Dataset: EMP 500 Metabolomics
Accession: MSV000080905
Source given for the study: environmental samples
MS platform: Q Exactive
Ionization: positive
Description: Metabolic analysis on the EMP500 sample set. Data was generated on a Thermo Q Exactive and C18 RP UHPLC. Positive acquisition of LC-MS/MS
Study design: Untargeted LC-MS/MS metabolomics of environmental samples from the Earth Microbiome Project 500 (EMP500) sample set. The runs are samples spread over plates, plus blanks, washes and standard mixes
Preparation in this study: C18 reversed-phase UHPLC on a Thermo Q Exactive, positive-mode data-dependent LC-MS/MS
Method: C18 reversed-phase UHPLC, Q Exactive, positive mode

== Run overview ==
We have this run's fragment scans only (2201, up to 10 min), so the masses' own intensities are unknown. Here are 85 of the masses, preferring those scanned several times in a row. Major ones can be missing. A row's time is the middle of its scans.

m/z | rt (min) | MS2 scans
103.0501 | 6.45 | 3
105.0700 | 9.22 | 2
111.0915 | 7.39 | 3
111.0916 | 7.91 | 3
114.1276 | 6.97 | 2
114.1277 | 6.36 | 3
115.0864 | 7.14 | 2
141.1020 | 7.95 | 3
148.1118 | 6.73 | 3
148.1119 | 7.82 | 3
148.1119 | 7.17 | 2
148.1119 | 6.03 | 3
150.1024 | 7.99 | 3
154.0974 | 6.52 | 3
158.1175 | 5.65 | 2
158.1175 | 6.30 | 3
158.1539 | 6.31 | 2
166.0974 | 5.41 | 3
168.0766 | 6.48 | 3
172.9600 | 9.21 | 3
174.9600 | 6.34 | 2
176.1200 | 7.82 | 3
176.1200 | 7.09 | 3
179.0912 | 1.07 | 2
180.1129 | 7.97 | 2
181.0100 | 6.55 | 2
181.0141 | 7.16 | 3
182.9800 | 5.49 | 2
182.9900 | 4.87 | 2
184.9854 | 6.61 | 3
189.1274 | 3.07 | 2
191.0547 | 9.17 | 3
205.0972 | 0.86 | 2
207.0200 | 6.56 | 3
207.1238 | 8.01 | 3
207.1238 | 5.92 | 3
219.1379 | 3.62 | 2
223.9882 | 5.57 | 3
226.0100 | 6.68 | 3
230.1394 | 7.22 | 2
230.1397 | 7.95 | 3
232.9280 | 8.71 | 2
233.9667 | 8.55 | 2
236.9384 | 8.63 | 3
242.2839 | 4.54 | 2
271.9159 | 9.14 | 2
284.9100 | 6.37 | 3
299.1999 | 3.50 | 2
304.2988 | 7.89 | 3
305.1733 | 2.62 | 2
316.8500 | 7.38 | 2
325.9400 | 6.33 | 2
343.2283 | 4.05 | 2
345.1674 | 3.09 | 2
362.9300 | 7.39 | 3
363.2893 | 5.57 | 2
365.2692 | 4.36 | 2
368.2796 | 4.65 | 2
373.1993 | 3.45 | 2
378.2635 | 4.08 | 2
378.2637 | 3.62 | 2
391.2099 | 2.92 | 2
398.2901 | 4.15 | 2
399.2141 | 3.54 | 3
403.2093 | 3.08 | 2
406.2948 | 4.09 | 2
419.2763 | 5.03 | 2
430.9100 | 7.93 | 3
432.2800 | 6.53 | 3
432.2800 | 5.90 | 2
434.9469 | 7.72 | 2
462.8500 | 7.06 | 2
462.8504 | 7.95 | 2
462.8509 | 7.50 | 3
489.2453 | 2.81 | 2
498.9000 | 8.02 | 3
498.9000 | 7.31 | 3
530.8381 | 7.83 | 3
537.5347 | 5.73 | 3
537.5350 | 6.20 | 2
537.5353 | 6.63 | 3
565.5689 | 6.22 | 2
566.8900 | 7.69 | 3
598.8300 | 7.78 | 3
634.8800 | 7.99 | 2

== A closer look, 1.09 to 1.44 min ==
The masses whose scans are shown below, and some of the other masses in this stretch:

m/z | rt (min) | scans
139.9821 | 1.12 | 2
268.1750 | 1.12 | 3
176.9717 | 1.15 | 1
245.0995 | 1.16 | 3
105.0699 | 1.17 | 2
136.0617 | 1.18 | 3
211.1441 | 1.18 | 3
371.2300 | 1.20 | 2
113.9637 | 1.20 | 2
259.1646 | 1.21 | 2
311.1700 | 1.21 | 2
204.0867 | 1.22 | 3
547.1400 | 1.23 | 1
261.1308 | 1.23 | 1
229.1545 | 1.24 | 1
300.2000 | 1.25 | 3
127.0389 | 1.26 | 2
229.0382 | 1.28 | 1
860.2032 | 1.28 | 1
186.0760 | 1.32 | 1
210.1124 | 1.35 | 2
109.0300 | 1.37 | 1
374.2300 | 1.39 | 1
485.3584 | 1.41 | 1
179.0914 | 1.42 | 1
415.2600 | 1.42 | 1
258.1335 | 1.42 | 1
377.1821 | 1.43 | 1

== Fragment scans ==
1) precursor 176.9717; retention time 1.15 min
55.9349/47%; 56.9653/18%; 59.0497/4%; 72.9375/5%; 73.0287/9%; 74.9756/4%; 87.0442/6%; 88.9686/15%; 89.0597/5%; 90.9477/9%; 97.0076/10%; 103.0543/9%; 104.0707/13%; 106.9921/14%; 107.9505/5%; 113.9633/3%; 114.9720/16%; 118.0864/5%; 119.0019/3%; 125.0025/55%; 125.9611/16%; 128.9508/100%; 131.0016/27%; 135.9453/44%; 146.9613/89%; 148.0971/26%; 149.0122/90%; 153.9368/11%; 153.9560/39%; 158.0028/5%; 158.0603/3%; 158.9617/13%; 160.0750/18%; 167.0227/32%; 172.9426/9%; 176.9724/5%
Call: Likely inorganic or metal-containing ion.

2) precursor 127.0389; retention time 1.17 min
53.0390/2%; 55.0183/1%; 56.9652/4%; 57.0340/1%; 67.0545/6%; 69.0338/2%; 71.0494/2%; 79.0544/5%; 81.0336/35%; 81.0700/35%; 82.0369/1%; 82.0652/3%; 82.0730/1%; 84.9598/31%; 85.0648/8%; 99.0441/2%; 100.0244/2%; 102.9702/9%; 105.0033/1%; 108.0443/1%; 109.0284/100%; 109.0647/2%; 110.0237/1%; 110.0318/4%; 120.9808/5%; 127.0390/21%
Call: Ion formula C6H7O3+; adduct and structure open.
Annotated peaks:
  81.0336: C5H5O+ (CH2O2 lost)
  109.0284: C6H5O2+ (H2O lost)
  127.0390: C6H7O3+ precursor

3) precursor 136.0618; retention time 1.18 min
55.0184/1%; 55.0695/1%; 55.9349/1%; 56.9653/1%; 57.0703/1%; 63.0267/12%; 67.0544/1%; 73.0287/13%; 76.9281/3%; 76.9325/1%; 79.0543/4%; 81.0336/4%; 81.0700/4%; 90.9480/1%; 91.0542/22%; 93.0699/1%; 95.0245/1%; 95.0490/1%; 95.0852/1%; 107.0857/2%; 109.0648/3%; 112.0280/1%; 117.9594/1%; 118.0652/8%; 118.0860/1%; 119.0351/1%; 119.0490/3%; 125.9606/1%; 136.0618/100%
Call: Best ion formula, uncertain: C5H6N5+.

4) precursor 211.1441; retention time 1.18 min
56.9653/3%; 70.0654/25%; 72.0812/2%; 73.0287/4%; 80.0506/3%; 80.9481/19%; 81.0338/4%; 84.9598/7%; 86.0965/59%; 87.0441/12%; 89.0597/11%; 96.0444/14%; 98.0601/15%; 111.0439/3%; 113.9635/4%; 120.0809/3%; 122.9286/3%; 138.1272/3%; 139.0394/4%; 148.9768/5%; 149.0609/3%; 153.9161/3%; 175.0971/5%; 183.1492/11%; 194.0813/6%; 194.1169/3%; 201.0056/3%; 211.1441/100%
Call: Ion formula C11H19N2O2+; adduct and structure open. Likely class: Carboxylic acids and derivatives.
Annotated peaks:
  70.0654: C4H8N+
  72.0812: C4H10N+
  73.0287: C3H5O2+
  81.0338: C5H5O+
  86.0965: C5H12N+
  87.0441: C4H7O2+
  96.0444: C5H6NO+
  98.0601: C5H8NO+
  111.0439: C6H7O2+
  120.0809: C8H10N+ (C3H9NO2 lost)
  138.1272: C9H16N+ (C2H3NO2 lost)
  183.1492: C10H19N2O+ (CO lost)
  194.1169: C11H16NO2+ (NH3 lost)
  211.1441: C11H19N2O2+ precursor
Possible structures for C11H18N2O2 [M+H]+ (probability):
  Cyclo(proline-leucine), CC(C)CC1NC(=O)C2CCCN2C1=O (13%)
  something else (87%)

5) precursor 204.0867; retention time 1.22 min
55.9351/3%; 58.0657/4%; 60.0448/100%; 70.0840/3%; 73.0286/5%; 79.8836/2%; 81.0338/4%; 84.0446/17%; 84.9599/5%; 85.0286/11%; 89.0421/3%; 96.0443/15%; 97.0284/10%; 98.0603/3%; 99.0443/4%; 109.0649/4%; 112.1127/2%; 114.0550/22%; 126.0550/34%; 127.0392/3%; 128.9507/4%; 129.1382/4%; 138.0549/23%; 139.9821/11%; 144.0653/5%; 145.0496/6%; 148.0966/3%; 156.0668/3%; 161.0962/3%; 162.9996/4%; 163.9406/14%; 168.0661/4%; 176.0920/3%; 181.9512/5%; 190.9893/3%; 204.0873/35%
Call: Ion formula C8H14NO5+; adduct and structure open.
Annotated peaks:
  60.0448: C2H6NO+
  73.0286: C3H5O2+
  84.0446: C4H6NO+
  85.0286: C4H5O2+
  96.0443: C5H6NO+
  97.0284: C5H5O2+
  99.0443: C5H7O2+
  114.0550: C5H8NO2+ (C3H6O3 lost)
  126.0550: C6H8NO2+ (C2H6O3 lost)
  138.0549: C7H8NO2+
  144.0653: C6H10NO3+ (C2H4O2 lost)
  145.0496: C6H9O4+ (C2H5NO lost)
  168.0661: C8H10NO3+ (2 H2O lost)
  204.0873: C8H14NO5+ precursor
Possible structures (probability):
  CC1=NC2C(O1)OC(CO)C(O)C2O as [M+H]+ (8%)
  N-acetylglucosamine, CC(=O)NC1C(O)OC(CO)C(O)C1O as [M+H-H2O]+ (6%)
  N-Acetyl-glucopyranosylamine, CC(=O)NC1OC(CO)C(O)C(O)C1O as [M+H-H2O]+ (4%)
  something else (82%)

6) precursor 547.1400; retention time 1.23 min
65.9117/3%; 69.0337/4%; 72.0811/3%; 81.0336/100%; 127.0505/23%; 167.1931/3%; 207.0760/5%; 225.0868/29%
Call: Tentatively Cc1cn(C2CC(O)C(COP(=O)(O)OC3CC(n4cc(C)c(=O)[nH]c4=O)OC3CO)O2)c(=O)[nH]c1=O (C20H27N4O12P, [M+H]+).
Annotated peaks:
  81.0336: C5H5O+
  127.0505: C5H7N2O2+
  207.0760: C10H11N2O3+
  225.0868: C10H13N2O4+

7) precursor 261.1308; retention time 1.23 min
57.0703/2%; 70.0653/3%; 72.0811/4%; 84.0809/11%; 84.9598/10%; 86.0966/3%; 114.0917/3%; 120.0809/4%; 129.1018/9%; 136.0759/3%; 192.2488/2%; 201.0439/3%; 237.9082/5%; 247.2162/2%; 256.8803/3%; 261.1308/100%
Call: Fragments with one fitting formula: 136.0759 C8H10NO+, 120.0809 C8H10N+, 114.0917 C6H12NO+, 86.0966 C5H12N+, 84.0809 C5H10N+, 72.0811 C4H10N+, 70.0653 C4H8N+, 57.0703 C4H9+. Possible markers: 136.0759 (tyrosine immonium), 120.0809 (phenylalanine immonium), 86.0966 (leucine or isoleucine immonium). No confident formula. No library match.

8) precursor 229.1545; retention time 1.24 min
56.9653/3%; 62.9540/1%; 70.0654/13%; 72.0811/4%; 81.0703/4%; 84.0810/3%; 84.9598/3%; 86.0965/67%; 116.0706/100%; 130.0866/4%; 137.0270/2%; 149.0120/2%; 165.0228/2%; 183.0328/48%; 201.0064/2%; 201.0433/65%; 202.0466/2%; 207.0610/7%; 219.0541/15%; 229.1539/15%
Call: Likely formula C11H20N2O3 ([M+H]+, ion C11H21N2O3+). Likely class: Carboxylic acids and derivatives.
Annotated peaks:
  70.0654: C4H8N+
  86.0965: C5H12N+
  116.0706: C5H10NO2+
  229.1539: C11H21N2O3+ precursor
Possible structures for C11H20N2O3 [M+H]+ (probability):
  H-Ile-Pro-OH, CCC(C)C(N)C(=O)N1CCCC1C(=O)O (16%)
  Leucylproline, CC(C)CC(N)C(=O)N1CCCC1C(=O)O (11%)
  something else (73%)

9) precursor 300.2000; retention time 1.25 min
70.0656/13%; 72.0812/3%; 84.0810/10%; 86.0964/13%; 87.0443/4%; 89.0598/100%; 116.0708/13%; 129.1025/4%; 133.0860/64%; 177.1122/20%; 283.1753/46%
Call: Hexaethylene glycol, OCCOCCOCCOCCOCCOCCO; C12H26O7, [M+NH4]+. No standard was run. Likely class: Organooxygen compounds.
Annotated peaks:
  87.0443: C4H7O2+
  89.0598: C4H9O2+
  133.0860: C6H13O3+
  283.1753: C12H27O7+ (NH3 lost)
Possible structures for C12H26O7 [M+NH4]+ (probability):
  Hexaethylene glycol, OCCOCCOCCOCCOCCOCCO (92%)
  something else (8%)

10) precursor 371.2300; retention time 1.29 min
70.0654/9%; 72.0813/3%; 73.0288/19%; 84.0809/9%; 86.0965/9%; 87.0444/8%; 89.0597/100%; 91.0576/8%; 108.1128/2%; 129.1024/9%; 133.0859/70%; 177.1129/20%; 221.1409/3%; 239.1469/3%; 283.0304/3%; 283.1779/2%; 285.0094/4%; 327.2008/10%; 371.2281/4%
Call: [M+H]+ of C16H34O9; probably Octaethylene glycol, OCCOCCOCCOCCOCCOCCOCCOCCO or a near isomer.
Annotated peaks:
  73.0288: C3H5O2+
  87.0444: C4H7O2+
  89.0597: C4H9O2+
  133.0859: C6H13O3+
  177.1129: C8H17O4+
  327.2008: C14H31O8+ (C2H4O lost)
  371.2281: C16H35O9+ precursor
Possible structures for C16H34O9 [M+H]+ (probability):
  Octaethylene glycol, OCCOCCOCCOCCOCCOCCOCCOCCO (45%)
  something else (55%)

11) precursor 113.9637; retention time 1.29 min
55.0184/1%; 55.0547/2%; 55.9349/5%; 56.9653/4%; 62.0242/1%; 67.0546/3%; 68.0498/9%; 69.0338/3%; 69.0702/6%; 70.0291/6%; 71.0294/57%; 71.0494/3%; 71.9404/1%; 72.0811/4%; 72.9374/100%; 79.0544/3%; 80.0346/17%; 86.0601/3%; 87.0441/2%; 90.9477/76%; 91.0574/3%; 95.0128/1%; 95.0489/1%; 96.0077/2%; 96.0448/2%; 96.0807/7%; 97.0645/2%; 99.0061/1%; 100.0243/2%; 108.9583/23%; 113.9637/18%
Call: Probably not a sample metabolite as such: iron adduct ion, FeC2H4NO+.

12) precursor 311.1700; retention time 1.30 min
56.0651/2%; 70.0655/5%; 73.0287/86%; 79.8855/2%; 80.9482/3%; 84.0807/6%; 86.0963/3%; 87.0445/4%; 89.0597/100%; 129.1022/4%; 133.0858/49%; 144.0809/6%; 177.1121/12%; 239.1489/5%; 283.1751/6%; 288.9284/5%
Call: Likely formula C13H26O8 ([M+H]+, ion C13H27O8+). Likely class: Carboxylic acids and derivatives.
Annotated peaks:
  73.0287: C3H5O2+
  89.0597: C4H9O2+
  133.0858: C6H13O3+
  177.1121: C8H17O4+
  239.1489: C10H23O6+ (C3H4O2 lost)
  283.1751: C12H27O7+ (CO lost)
Possible structures for C13H26O8 [M+H]+ (probability):
  O=COCCOCCOCCOCCOCCOCCO (58%)
  O=C(O)CCOCCOCCOCCOCCOCCO (3%)
  something else (39%)

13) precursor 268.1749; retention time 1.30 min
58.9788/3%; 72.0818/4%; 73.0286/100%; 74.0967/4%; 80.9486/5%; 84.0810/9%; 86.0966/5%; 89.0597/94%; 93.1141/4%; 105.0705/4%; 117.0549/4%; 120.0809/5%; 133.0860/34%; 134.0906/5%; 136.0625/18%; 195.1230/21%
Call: Likely formula C11H22O6 ([M+NH4]+, ion C11H26NO6+).
Annotated peaks:
  73.0286: C3H5O2+
  89.0597: C4H9O2+
  105.0705: C8H9+
  117.0549: C5H9O3+
  133.0860: C6H13O3+
  195.1230: C8H19O5+ (C3H7NO lost)
Possible structures for C11H22O6 [M+NH4]+ (probability):
  CCOCCOCCOCCOCCOC=O (in silico) (10%)
  3-[2-[2-[2-(2-hydroxyethoxy)ethoxy]ethoxy]ethoxy]propanal, O=CCCOCCOCCOCCOCCO (9%)
  2-[2-[2-[2-(oxiran-2-ylmethoxy)ethoxy]ethoxy]ethoxy]ethanol, OCCOCCOCCOCCOCC1CO1 (4%)
  something else (77%)

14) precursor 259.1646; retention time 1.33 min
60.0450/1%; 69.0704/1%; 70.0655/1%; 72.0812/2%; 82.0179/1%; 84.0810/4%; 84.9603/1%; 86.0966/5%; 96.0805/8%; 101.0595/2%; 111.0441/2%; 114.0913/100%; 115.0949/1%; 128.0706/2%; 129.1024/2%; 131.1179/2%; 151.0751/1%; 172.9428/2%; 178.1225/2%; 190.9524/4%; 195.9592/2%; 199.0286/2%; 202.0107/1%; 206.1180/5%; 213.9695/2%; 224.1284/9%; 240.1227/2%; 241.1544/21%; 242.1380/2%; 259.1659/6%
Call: Likely formula C12H22N2O4 ([M+H]+, ion C12H23N2O4+). Likely class: Fatty Acyls.
Annotated peaks:
  84.0810: C5H10N+
  86.0966: C5H12N+
  96.0805: C6H10N+
  114.0913: C6H12NO+
  206.1180: C12H16NO2+ (2 H2O + NH3 lost)
  224.1284: C12H18NO3+ (H2O + NH3 lost)
  241.1544: C12H21N2O3+ (H2O lost)
  259.1659: C12H23N2O4+ precursor
Possible structures for C12H22N2O4 [M+H]+ (probability):
  NC(=O)CCCCCNC(=O)CCCCC(=O)O (in silico) (15%)
  something else (85%)

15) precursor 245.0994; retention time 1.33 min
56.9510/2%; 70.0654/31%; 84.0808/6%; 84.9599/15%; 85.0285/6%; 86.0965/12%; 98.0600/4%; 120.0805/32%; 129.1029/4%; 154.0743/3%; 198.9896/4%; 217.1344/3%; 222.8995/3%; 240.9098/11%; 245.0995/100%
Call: Likely inorganic or metal-containing ion. A better scan would help confirm this.

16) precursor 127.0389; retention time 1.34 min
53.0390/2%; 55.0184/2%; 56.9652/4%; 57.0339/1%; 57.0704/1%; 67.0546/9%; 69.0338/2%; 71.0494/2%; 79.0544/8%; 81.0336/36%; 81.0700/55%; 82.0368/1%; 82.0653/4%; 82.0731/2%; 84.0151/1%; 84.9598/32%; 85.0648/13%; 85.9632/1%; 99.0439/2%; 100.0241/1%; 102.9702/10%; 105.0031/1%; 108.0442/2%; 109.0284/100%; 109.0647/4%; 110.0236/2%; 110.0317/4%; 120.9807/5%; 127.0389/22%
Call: Ion formula C6H7O3+; adduct and structure open.
Annotated peaks:
  81.0336: C5H5O+ (CH2O2 lost)
  109.0284: C6H5O2+ (H2O lost)
  127.0389: C6H7O3+ precursor

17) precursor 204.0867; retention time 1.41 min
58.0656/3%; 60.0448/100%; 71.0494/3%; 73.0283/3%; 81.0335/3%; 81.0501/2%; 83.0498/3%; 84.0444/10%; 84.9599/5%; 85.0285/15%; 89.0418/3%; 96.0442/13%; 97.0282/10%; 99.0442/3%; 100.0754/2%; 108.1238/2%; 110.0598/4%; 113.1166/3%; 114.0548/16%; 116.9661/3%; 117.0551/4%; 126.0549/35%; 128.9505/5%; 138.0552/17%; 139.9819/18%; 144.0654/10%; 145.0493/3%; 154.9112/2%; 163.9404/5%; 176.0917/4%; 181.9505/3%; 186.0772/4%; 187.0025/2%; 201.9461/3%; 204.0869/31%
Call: Ion formula C8H14NO5+; adduct and structure open.
Annotated peaks:
  60.0448: C2H6NO+
  84.0444: C4H6NO+
  85.0285: C4H5O2+
  96.0442: C5H6NO+
  97.0282: C5H5O2+
  110.0598: C6H8NO+ (C2H6O4 lost)
  114.0548: C5H8NO2+ (C3H6O3 lost)
  117.0551: C5H9O3+ (C3H5NO2 lost)
  126.0549: C6H8NO2+ (C2H6O3 lost)
  138.0552: C7H8NO2+
  144.0654: C6H10NO3+ (C2H4O2 lost)
  204.0869: C8H14NO5+ precursor

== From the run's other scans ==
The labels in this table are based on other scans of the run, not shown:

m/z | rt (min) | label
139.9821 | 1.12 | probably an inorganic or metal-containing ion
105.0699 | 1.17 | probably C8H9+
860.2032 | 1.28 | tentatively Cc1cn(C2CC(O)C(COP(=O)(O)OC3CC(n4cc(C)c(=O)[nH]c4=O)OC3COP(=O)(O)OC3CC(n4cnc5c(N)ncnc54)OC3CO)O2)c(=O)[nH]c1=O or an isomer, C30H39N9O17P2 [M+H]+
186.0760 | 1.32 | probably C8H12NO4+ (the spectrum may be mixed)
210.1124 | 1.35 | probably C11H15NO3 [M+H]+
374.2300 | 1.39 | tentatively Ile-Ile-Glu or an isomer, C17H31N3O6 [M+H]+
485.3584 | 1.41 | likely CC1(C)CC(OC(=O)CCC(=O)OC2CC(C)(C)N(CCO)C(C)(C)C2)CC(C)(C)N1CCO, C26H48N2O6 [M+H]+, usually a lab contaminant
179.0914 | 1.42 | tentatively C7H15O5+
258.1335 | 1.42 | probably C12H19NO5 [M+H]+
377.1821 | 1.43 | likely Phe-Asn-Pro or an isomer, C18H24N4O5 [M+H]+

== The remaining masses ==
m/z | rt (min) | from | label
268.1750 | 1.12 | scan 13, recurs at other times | probably C11H22O6 [M+NH4]+ (perhaps background, or a peak's tail)
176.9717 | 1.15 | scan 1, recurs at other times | probably an inorganic or metal-containing ion (perhaps background, or a peak's tail)
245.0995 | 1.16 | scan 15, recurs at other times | probably an inorganic or metal-containing ion (perhaps background, or a peak's tail)
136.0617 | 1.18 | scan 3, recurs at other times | tentatively C5H6N5+ (perhaps background, or a peak's tail)
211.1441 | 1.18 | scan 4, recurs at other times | C11H19N2O2+ (perhaps background, or a peak's tail)
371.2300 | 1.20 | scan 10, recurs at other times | likely Octaethylene glycol or an isomer, C16H34O9 [M+H]+, usually a lab contaminant (perhaps background, or a peak's tail)
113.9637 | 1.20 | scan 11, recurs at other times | probably an iron adduct ion (perhaps background, or a peak's tail)
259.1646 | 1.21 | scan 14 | probably C12H22N2O4 [M+H]+
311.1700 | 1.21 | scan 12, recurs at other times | probably C13H26O8 [M+H]+ (perhaps background, or a peak's tail)
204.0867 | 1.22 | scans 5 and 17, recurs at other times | C8H14NO5+ (perhaps background, or a peak's tail)
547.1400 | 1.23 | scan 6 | tentatively Cc1cn(C2CC(O)C(COP(=O)(O)OC3CC(n4cc(C)c(=O)[nH]c4=O)OC3CO)O2)c(=O)[nH]c1=O, C20H27N4O12P [M+H]+
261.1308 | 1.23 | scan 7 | unassigned
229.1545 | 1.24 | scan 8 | probably C11H20N2O3 [M+H]+
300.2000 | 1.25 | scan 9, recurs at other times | Hexaethylene glycol, C12H26O7 [M+NH4]+, usually a lab contaminant (perhaps background, or a peak's tail)
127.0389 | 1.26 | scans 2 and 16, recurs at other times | C6H7O3+ (perhaps background, or a peak's tail)
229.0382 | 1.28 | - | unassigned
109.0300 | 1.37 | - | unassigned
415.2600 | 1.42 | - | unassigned